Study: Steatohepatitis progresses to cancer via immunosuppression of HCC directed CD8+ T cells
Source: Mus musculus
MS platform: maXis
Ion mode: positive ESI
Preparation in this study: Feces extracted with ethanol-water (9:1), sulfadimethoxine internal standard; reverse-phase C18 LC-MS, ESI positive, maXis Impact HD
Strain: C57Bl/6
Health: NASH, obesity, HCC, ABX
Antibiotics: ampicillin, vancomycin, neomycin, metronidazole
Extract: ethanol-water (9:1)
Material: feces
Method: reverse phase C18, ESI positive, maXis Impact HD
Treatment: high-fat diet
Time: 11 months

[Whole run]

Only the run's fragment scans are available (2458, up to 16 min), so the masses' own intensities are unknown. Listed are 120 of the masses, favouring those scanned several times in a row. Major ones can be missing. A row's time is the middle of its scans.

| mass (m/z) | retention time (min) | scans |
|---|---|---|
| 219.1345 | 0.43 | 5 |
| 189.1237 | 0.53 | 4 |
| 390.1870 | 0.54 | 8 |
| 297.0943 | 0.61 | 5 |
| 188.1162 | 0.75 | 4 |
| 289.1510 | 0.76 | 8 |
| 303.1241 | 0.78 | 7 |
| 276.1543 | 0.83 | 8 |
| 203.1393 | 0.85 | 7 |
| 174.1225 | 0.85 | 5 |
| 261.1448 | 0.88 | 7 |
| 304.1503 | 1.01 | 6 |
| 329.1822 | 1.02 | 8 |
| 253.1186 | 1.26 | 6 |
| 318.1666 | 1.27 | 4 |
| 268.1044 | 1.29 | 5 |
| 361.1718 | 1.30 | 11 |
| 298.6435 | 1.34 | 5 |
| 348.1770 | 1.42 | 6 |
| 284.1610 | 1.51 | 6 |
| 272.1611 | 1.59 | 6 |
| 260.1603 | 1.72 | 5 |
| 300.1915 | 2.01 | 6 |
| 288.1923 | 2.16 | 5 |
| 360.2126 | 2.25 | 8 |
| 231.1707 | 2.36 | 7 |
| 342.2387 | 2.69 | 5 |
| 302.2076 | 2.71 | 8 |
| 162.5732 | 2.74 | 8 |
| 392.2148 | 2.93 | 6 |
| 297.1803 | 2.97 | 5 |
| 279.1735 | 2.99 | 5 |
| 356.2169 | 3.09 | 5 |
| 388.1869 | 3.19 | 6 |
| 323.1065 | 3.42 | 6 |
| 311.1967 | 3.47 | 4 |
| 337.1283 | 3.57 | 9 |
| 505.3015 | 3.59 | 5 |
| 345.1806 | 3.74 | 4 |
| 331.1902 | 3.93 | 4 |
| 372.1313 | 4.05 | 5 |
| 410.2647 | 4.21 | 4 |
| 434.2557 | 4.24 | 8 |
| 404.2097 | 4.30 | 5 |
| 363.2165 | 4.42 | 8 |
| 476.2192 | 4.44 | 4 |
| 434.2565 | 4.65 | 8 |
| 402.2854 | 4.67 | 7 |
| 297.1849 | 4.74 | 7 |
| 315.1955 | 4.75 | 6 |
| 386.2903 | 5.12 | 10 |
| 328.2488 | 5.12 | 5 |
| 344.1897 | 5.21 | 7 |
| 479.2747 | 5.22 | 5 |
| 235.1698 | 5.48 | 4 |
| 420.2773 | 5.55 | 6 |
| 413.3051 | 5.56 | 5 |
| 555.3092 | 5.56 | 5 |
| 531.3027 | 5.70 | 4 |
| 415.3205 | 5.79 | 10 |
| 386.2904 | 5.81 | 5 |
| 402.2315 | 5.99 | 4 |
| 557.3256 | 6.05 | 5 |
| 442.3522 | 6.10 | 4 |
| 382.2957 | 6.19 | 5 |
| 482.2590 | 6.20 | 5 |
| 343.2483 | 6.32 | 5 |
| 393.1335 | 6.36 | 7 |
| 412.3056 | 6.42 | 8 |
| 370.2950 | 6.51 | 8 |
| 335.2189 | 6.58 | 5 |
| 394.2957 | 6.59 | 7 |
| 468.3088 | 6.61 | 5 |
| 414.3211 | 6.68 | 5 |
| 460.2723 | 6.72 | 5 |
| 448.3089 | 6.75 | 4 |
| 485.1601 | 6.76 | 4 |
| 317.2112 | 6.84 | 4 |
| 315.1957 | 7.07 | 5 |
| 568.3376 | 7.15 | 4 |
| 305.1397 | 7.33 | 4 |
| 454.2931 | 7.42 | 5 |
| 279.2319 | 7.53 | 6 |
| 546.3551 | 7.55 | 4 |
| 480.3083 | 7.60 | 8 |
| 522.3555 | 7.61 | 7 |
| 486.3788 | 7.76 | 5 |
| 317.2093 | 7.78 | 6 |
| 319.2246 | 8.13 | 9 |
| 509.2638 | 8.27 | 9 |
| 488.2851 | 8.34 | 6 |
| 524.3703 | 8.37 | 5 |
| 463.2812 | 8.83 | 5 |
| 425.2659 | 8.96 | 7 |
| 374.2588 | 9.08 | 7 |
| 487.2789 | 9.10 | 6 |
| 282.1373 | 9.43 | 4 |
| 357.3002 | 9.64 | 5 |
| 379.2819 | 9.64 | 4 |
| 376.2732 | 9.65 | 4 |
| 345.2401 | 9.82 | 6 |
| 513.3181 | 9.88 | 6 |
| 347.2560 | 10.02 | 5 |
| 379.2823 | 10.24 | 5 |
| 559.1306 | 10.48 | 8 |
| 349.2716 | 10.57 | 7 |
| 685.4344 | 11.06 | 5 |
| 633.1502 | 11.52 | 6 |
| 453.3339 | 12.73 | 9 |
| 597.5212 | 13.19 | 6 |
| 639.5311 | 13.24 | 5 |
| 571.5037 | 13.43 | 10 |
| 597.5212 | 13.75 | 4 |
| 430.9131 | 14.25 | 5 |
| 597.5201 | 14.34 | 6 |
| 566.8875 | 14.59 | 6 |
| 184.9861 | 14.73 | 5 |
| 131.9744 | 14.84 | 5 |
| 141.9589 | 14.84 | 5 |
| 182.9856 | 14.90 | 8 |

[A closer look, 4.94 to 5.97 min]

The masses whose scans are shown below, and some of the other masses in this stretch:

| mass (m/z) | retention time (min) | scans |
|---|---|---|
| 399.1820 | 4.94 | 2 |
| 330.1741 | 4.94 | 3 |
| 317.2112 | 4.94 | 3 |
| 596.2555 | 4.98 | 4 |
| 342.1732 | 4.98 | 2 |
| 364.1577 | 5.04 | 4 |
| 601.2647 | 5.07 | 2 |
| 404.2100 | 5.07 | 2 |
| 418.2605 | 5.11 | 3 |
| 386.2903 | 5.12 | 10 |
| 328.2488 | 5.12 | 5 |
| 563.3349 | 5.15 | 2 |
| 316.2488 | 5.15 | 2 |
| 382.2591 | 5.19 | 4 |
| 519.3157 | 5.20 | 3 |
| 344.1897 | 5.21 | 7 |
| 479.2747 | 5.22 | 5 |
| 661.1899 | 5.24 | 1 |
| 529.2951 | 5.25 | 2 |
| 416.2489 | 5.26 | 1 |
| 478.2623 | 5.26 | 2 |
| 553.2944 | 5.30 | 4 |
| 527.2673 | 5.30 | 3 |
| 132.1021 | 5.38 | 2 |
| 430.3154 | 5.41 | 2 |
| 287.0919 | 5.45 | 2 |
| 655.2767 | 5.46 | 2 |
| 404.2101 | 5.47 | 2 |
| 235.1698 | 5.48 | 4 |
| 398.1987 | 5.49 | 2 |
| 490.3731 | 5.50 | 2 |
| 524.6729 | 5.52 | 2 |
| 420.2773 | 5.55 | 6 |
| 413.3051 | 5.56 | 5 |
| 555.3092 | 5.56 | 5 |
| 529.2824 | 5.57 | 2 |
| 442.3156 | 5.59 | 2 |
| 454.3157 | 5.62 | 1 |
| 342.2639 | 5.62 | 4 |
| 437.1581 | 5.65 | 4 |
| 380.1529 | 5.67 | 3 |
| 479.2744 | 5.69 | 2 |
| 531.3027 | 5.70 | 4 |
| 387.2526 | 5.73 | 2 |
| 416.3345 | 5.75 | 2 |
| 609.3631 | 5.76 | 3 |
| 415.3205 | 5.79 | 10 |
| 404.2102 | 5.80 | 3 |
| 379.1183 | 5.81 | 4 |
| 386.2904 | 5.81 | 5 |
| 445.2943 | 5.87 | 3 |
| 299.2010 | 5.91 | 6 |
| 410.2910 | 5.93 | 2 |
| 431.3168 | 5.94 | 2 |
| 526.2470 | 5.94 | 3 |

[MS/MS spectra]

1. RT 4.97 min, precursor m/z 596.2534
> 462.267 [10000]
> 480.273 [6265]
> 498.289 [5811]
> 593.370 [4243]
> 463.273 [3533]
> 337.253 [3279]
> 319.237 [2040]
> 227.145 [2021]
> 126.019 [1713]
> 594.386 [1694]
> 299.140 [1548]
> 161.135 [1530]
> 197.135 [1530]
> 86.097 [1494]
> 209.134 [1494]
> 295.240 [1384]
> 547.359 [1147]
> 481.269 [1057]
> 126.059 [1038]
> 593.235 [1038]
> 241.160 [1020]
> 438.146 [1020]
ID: Composition C26H46NO10S2+; not identified further. (p = 0.91). Class: Steroids and steroid derivatives.
Candidates for C26H45NO10S2 [M+H]+, with the chance of each:
  3-Sulfocholyltaurine, CC(CCC(=O)NCCS(=O)(=O)O)C1CCC2C3C(O)CC4CC(OS(=O)(=O)O)CCC4(C)C3CC(O)C12C, p=0.15
  CC(CCC(=O)NCCS(=O)(=O)O)C1CCC2C3C(OS(=O)(=O)O)C(O)C4CC(O)CCC4(C)C3CCC12C, p=0.03
  CC(CCC(=O)NCCS(=O)(=O)O)C1CCC2C3C(OS(=O)(=O)O)CC4CC(O)CCC4(C)C3CC(O)C12C, p=0.03
  something else, p=0.79
Annotated peaks:
  498.289 C26H44NO6S+ (H2O4S lost)
  481.269 C23H45O6S2+
  295.240 C22H31+
  241.160 C17H21O+
  161.135 C9H21S+
  126.019 C5H4NO3+
  86.097 C5H12N+

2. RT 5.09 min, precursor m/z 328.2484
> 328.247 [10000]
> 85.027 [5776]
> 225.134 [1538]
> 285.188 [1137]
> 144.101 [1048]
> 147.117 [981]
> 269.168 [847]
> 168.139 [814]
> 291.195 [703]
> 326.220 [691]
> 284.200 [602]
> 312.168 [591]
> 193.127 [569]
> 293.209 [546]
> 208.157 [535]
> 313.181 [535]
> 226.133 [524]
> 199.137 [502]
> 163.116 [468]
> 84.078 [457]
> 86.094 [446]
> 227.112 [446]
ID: Tentative composition C18H34NO4+. (p = 0.57).
Annotated peaks:
  328.247 C18H34NO4+ precursor
  293.209 C18H29O3+ (H2O + NH3 lost)
  208.157 C9H22NO4+
  168.139 C10H18NO+
  147.117 C11H15+
  144.101 C7H14NO2+
  85.027 C4H5O2+

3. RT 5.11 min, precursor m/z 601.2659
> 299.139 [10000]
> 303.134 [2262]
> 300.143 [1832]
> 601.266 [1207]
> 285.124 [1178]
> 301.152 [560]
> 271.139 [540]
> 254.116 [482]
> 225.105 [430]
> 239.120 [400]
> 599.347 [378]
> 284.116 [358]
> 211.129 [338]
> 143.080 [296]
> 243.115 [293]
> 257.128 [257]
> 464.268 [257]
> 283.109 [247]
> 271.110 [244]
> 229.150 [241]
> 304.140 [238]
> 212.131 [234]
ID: Ion C33H37N4O7+, likely [M+H]+ of C33H36N4O7; structure open. (p = 0.90). Class: Tetrapyrroles and derivatives.
Annotated peaks:
  601.266 C33H37N4O7+ precursor
  301.152 C12H21N4O5+
  299.139 C17H19N2O3+
  285.124 C16H17N2O3+
  271.139 C11H19N4O4+
  239.120 C15H15N2O+
  225.105 C14H13N2O+

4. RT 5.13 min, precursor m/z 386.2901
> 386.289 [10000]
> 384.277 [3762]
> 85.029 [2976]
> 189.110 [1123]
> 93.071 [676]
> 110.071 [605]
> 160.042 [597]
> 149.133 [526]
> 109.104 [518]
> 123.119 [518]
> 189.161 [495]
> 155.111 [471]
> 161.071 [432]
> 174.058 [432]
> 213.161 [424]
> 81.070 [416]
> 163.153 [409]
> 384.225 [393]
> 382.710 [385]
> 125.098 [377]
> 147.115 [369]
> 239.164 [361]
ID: [M+H]+ of CAR 14:1;O, C21H39NO5 (rule-based lipid annotation). The places of the oxygens and of any double bond are not determined.
Annotated peaks:
  386.289 C21H40NO5+ precursor
  239.164 C14H23O3+
  149.133 C11H17+
  125.098 C8H13O+
  123.119 C9H15+
  93.071 C7H9+
  85.029 C4H5O2+
  81.070 C6H9+

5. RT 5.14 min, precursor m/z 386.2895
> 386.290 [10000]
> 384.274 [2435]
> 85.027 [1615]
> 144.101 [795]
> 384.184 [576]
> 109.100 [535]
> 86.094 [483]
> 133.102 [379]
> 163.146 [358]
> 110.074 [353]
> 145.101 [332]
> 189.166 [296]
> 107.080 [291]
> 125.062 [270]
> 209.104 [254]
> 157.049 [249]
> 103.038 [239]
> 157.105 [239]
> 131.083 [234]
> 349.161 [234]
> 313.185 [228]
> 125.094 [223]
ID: Fragments are those of a acylcarnitine. Mass fits CAR 14:1;O, C21H39NO5, as [M+H]+.
Annotated peaks:
  386.290 C21H40NO5+ precursor
  189.166 C14H21+
  157.049 C7H9O4+
  145.101 C11H13+
  144.101 C7H14NO2+
  133.102 C10H13+
  109.100 C8H13+
  103.038 C4H7O3+
  85.027 C4H5O2+

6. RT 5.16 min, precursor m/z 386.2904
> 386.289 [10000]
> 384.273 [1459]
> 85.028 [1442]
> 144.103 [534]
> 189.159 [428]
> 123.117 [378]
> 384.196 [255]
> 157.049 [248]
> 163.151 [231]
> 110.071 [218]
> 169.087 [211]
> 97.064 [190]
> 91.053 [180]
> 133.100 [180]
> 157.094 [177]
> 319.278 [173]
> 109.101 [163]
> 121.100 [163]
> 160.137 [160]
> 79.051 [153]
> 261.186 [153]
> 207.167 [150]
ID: CAR 14:1;O, C21H39NO5, [M+H]+; acylcarnitine by its class-specific fragments.
Annotated peaks:
  386.289 C21H40NO5+ precursor
  169.087 C9H13O3+
  157.049 C7H9O4+
  144.103 C7H14NO2+
  123.117 C9H15+
  109.101 C8H13+
  97.064 C6H9O+
  91.053 C7H7+
  85.028 C4H5O2+

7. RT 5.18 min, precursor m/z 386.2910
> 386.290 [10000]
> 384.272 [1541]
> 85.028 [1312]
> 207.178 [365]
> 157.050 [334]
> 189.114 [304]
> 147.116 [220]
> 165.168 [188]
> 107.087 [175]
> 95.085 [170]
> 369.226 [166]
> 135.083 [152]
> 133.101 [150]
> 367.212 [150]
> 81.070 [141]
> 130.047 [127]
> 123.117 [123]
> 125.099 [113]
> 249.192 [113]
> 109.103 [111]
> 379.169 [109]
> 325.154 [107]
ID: acylcarnitine; CAR 14:1;O; C21H39NO5; [M+H]+.
Annotated peaks:
  386.290 C21H40NO5+ precursor
  189.114 C9H17O4+
  157.050 C7H9O4+
  147.116 C11H15+
  133.101 C10H13+
  123.117 C9H15+
  109.103 C8H13+
  107.087 C8H11+
  95.085 C7H11+
  85.028 C4H5O2+
  81.070 C6H9+

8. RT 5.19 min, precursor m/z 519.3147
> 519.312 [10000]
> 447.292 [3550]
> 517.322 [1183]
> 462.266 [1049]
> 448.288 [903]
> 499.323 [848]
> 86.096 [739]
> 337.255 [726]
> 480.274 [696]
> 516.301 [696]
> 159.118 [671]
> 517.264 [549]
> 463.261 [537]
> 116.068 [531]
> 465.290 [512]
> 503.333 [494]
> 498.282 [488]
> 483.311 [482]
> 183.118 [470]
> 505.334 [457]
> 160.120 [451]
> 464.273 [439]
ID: By mass alone: 86.096 C5H12N+. No formula scored well. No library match.

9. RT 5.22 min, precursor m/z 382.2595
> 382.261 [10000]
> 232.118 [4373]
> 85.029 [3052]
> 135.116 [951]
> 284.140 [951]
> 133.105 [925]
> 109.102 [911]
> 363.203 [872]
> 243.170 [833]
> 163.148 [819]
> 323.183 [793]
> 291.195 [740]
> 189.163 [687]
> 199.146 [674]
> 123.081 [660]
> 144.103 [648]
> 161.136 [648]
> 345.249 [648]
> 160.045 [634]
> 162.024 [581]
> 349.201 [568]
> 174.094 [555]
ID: CAR 14:3;O, C21H35NO5, [M+H]+; acylcarnitine by its class-specific fragments. Only the carbons, unsaturation and extra oxygens of the chain are known.
Annotated peaks:
  382.261 C21H36NO5+ precursor
  323.183 C18H27O5+ (C3H9N lost)
  291.195 C18H27O3+ (C3H9NO2 lost)
  232.118 C10H18NO5+
  199.146 C15H19+
  189.163 C14H21+
  163.148 C12H19+
  144.103 C7H14NO2+
  135.116 C10H15+
  123.081 C8H11O+
  109.102 C8H13+
  85.029 C4H5O2+

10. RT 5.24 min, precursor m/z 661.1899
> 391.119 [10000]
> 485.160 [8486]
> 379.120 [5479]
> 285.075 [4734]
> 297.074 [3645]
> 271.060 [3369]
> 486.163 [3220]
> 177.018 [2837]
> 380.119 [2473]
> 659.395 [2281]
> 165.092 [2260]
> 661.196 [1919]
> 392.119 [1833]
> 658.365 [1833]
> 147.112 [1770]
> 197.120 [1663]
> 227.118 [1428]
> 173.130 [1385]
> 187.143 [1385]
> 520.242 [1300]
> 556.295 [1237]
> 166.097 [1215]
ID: Mass differences fit C6H8O6 to 485.160. Tentative formulas, best first: C27H37N2O15S+ 0.22; C30H33N2O15+ 0.08. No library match.

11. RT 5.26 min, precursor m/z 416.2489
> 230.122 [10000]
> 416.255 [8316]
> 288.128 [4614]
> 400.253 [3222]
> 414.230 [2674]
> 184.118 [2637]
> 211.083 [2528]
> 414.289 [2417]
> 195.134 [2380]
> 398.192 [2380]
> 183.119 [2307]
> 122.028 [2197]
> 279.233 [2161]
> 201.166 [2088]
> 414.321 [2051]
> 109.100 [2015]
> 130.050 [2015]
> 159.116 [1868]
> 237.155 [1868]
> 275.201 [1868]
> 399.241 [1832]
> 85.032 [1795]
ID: Tentative formulas, best first: C21H38NO5S+ 0.12. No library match.

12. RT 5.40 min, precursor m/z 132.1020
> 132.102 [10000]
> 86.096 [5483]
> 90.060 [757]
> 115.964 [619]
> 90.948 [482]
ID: Ion C6H14NO2+, likely [M+H]+ of C6H13NO2; structure open. (p = 0.94). Class: Carboxylic acids and derivatives.
Annotated peaks:
  132.102 C6H14NO2+ precursor
  86.096 C5H12N+ (CH2O2 lost)

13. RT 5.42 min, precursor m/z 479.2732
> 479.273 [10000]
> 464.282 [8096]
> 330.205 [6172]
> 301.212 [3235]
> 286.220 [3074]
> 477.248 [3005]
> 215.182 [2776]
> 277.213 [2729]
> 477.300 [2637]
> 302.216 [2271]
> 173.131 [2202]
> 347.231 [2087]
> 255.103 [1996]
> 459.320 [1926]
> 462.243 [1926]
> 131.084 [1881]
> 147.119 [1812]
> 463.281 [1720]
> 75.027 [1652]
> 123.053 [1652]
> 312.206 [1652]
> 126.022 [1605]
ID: Tentative composition C25H39N2O7+. A better scan would help confirm this. (p = 0.78).
Annotated peaks:
  479.273 C25H39N2O7+ precursor
  330.205 C20H28NO3+
  301.212 C15H29N2O4+
  286.220 C19H28NO+
  277.213 C13H29N2O4+
  255.103 C16H15O3+
  215.182 C16H23+
  173.131 C13H17+
  147.119 C11H15+

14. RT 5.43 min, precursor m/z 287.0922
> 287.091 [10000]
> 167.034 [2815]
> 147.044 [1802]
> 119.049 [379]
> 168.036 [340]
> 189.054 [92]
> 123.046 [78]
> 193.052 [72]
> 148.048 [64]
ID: Neutral formula C16H14O5 ([M+H]+); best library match Sakuranetin, SMILES COc1cc(O)c2c(c1)OC(c1ccc(O)cc1)CC2=O. (Phenylpropanoids and polyketides > Flavonoids).
Annotated peaks:
  287.091 C16H15O5+ precursor
  189.054 C11H9O3+ (C5H6O2 lost)
  167.034 C8H7O4+
  147.044 C9H7O2+
  123.046 C7H7O2+
  119.049 C8H7O+

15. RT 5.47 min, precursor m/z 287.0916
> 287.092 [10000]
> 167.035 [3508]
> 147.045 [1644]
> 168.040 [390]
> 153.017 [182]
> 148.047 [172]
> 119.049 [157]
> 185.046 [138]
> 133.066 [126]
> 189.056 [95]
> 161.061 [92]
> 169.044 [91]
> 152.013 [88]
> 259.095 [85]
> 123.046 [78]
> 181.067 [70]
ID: Level 2: Sakuranetin | C16H14O5 | [M+H]+ | COc1cc(O)c2c(c1)OC(c1ccc(O)cc1)CC2=O. Compound class: Flavonoids.
Annotated peaks:
  287.092 C16H15O5+ precursor
  189.056 C11H9O3+ (C5H6O2 lost)
  167.035 C8H7O4+
  147.045 C9H7O2+
  123.046 C7H7O2+
  119.049 C8H7O+

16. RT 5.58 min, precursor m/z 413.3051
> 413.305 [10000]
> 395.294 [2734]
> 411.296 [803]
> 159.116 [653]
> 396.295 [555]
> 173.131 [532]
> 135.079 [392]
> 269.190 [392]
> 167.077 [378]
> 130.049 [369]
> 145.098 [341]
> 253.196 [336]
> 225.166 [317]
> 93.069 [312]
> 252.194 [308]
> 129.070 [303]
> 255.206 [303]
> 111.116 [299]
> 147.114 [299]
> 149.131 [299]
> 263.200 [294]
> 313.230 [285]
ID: Composition C27H41O3+; not identified further. (p = 0.93).
Annotated peaks:
  413.305 C27H41O3+ precursor
  395.294 C27H39O2+ (H2O lost)
  269.190 C19H25O+
  263.200 C17H27O2+
  253.196 C19H25+
  225.166 C17H21+
  159.116 C12H15+
  135.079 C9H11O+
  129.070 C10H9+
  111.116 C8H15+
  93.069 C7H9+

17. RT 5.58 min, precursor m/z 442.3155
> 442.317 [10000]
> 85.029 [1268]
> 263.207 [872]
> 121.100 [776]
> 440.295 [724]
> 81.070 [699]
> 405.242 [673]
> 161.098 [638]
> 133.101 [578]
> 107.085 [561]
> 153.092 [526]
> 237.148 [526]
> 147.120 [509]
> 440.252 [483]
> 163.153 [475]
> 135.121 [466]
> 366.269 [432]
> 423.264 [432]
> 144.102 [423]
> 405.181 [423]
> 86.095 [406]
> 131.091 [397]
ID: acylcarnitine; CAR 17:2;O2; C24H43NO6; [M+H]+. The places of the oxygens and of any double bond are not determined.
Annotated peaks:
  442.317 C24H44NO6+ precursor
  366.269 C21H36NO4+ (C3H8O2 lost)
  237.148 C14H21O3+
  161.098 C11H13O+
  153.092 C9H13O2+
  144.102 C7H14NO2+
  133.101 C10H13+
  121.100 C9H13+
  107.085 C8H11+
  86.095 C5H12N+
  85.029 C4H5O2+
  81.070 C6H9+

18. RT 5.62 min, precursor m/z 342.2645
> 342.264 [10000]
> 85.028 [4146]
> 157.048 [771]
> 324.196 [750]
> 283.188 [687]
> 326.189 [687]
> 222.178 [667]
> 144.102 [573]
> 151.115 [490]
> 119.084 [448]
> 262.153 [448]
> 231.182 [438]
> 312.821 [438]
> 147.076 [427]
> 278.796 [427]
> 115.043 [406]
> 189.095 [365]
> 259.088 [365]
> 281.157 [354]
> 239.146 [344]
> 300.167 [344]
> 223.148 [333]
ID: [M+H]+ of CAR 12:1, C19H35NO4 (rule-based lipid annotation).
Annotated peaks:
  342.264 C19H36NO4+ precursor
  283.188 C16H27O4+ (C3H9N lost)
  144.102 C7H14NO2+
  119.084 C9H11+
  85.028 C4H5O2+

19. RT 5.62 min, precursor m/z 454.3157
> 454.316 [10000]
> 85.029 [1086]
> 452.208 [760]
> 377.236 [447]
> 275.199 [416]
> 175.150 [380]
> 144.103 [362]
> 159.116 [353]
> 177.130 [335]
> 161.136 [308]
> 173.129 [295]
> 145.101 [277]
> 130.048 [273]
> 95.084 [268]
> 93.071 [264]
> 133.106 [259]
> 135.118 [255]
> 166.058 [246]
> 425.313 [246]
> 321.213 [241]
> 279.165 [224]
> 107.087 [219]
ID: Level 3: CAR 18:3;O2 | C25H43NO6 | [M+H]+.
Annotated peaks:
  454.316 C25H44NO6+ precursor
  377.236 C22H33O5+
  275.199 C18H27O2+
  177.130 C12H17O+
  175.150 C13H19+
  159.116 C12H15+
  145.101 C11H13+
  144.103 C7H14NO2+
  135.118 C10H15+
  107.087 C8H11+
  95.084 C7H11+
  93.071 C7H9+
  85.029 C4H5O2+

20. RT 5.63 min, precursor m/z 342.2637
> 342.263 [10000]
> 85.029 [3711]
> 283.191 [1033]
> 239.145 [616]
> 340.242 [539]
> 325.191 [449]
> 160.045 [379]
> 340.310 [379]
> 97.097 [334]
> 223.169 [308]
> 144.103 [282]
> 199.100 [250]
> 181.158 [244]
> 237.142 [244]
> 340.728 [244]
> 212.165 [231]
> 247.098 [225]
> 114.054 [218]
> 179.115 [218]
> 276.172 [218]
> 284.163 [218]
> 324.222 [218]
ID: Lipid: CAR 12:1 (C19H35NO4, [M+H]+).
Annotated peaks:
  342.263 C19H36NO4+ precursor
  283.191 C16H27O4+ (C3H9N lost)
  223.169 C14H23O2+
  212.165 C12H22NO2+
  181.158 C12H21O+
  144.103 C7H14NO2+
  114.054 C5H8NO2+
  85.029 C4H5O2+

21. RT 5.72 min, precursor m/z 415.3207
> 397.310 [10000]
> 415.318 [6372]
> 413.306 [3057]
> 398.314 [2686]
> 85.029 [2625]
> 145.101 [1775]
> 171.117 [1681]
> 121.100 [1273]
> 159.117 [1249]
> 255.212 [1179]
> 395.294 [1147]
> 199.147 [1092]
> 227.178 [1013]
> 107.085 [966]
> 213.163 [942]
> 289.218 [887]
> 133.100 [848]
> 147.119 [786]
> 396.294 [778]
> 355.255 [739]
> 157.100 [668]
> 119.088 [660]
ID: Composition C27H43O3+; not identified further. (p = 1.00). Class: Steroids and steroid derivatives.
Annotated peaks:
  415.318 C27H43O3+ precursor
  397.310 C27H41O2+ (H2O lost)
  289.218 C19H29O2+
  255.212 C19H27+
  227.178 C17H23+
  213.163 C16H21+
  199.147 C15H19+
  171.117 C13H15+
  159.117 C12H15+
  147.119 C11H15+
  145.101 C11H13+
  133.100 C10H13+
  121.100 C9H13+
  107.085 C8H11+
  85.029 C4H5O2+

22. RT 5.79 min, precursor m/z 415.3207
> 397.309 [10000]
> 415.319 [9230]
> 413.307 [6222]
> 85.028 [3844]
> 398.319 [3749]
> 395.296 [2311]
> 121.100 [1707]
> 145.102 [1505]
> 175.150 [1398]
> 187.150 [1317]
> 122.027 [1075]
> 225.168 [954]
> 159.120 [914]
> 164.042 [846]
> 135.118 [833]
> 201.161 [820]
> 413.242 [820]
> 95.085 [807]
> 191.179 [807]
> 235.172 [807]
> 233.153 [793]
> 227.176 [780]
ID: Composition C27H43O3+; not identified further. (p = 0.97).
Annotated peaks:
  415.319 C27H43O3+ precursor
  397.309 C27H41O2+ (H2O lost)
  235.172 C15H23O2+
  233.153 C15H21O2+
  191.179 C14H23+
  187.150 C14H19+
  175.150 C13H19+
  145.102 C11H13+
  135.118 C10H15+
  121.100 C9H13+
  95.085 C7H11+
  85.028 C4H5O2+

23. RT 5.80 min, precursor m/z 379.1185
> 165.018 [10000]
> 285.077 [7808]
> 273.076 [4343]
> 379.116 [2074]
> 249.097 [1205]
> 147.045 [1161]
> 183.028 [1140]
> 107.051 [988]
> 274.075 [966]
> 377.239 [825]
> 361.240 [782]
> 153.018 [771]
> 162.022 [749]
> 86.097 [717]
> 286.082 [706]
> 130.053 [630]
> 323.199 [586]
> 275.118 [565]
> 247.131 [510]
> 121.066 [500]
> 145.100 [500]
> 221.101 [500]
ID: Ion C22H19O6+, likely [M+H]+ of C22H18O6; structure open. (p = 0.92). Class: Diarylheptanoids.
Candidates for C22H18O6 [M+H]+, with the chance of each:
  Phelligrin A, O=C1CC(c2ccc(O)cc2)Oc2cc(O)c(Cc3ccccc3O)c(O)c21, p=0.13
  O=C1CC(c2ccc(O)cc2)Oc2c(Cc3ccccc3O)c(O)cc(O)c21 (in silico), p=0.04
  something else, p=0.83
Annotated peaks:
  379.116 C22H19O6+ precursor
  285.077 C16H13O5+ (C6H6O lost)
  273.076 C15H13O5+
  183.028 C8H7O5+
  165.018 C8H5O4+
  153.018 C7H5O4+
  147.045 C9H7O2+
  145.100 C11H13+
  121.066 C8H9O+
  107.051 C7H7O+

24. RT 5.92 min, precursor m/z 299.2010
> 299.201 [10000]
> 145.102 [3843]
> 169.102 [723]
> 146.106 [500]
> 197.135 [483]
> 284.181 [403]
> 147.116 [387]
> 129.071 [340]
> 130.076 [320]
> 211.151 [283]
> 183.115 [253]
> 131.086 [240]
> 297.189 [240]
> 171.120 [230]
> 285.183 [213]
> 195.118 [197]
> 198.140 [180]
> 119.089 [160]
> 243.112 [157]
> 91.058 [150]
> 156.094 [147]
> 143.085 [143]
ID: Composition C20H27O2+; not identified further. (p = 1.00).
Annotated peaks:
  299.201 C20H27O2+ precursor
  285.183 C19H25O2+ (CH2 lost)
  197.135 C15H17+
  195.118 C15H15+
  183.115 C14H15+
  169.102 C13H13+
  147.116 C11H15+
  145.102 C11H13+
  131.086 C10H11+
  129.071 C10H9+

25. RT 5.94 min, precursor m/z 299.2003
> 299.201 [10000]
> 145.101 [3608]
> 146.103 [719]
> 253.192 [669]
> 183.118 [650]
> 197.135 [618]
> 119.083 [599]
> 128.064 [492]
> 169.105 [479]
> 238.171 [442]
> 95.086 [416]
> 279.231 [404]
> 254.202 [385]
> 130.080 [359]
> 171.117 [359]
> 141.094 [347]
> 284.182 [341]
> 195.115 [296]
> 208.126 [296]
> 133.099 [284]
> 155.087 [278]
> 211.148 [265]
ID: Composition C20H27O2+; not identified further. (p = 0.90).
Annotated peaks:
  299.201 C20H27O2+ precursor
  211.148 C16H19+ (C4H8O2 lost)
  197.135 C15H17+
  183.118 C14H15+
  171.117 C13H15+
  155.087 C12H11+
  145.101 C11H13+
  95.086 C7H11+

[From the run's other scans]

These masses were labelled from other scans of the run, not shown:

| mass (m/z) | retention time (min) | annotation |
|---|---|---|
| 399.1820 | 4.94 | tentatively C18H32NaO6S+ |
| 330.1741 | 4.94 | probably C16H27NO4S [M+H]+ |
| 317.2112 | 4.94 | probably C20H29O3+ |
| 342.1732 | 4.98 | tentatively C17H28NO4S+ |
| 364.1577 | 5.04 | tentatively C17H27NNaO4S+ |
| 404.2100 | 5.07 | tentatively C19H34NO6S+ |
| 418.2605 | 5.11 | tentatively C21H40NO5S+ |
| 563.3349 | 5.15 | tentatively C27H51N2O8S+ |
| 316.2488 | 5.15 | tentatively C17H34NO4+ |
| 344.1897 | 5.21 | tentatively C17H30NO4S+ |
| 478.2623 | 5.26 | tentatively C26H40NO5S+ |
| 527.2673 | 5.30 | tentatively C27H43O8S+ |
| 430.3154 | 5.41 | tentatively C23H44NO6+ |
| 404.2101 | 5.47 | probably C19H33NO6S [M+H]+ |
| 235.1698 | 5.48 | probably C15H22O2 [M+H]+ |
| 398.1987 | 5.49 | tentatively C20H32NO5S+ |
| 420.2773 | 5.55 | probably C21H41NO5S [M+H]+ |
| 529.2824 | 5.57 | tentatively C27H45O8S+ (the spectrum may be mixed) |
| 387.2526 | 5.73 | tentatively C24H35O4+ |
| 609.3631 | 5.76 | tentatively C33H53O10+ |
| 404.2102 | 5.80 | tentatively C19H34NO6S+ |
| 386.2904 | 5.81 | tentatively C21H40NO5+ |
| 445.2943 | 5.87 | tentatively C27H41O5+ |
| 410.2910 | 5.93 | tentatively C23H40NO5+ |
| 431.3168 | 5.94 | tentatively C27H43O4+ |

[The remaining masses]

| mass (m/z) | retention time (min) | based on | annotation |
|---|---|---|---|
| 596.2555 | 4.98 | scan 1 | C26H46NO10S2+ |
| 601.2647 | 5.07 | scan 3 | probably C33H36N4O7 [M+H]+ |
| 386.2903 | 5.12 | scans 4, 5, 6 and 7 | CAR 14:1;O, C21H39NO5 [M+H]+ |
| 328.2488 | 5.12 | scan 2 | tentatively C18H34NO4+ |
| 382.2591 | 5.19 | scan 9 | CAR 14:3;O, C21H35NO5 [M+H]+ |
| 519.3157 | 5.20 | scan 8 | no label |
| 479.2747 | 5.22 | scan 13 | tentatively C25H39N2O7+ |
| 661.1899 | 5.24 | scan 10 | no label |
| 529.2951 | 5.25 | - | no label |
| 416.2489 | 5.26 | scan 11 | no label |
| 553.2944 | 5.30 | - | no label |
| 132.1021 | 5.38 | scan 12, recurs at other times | probably C6H13NO2 [M+H]+ (perhaps background, or a peak's tail) |
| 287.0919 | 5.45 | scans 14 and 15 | putatively Sakuranetin, C16H14O5 [M+H]+ |
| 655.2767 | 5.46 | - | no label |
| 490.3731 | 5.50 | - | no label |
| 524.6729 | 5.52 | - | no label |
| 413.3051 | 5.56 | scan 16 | C27H41O3+ |
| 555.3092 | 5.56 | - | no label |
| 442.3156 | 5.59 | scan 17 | CAR 17:2;O2, C24H43NO6 [M+H]+ |
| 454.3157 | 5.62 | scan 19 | CAR 18:3;O2, C25H43NO6 [M+H]+ |
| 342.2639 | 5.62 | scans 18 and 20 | CAR 12:1, C19H35NO4 [M+H]+ |
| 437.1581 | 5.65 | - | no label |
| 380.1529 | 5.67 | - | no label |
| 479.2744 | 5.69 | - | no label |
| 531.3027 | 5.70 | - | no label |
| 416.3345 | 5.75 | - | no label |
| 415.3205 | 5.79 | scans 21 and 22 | C27H43O3+ |
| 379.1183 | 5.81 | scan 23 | probably C22H18O6 [M+H]+ |
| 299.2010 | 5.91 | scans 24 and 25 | C20H27O2+ |
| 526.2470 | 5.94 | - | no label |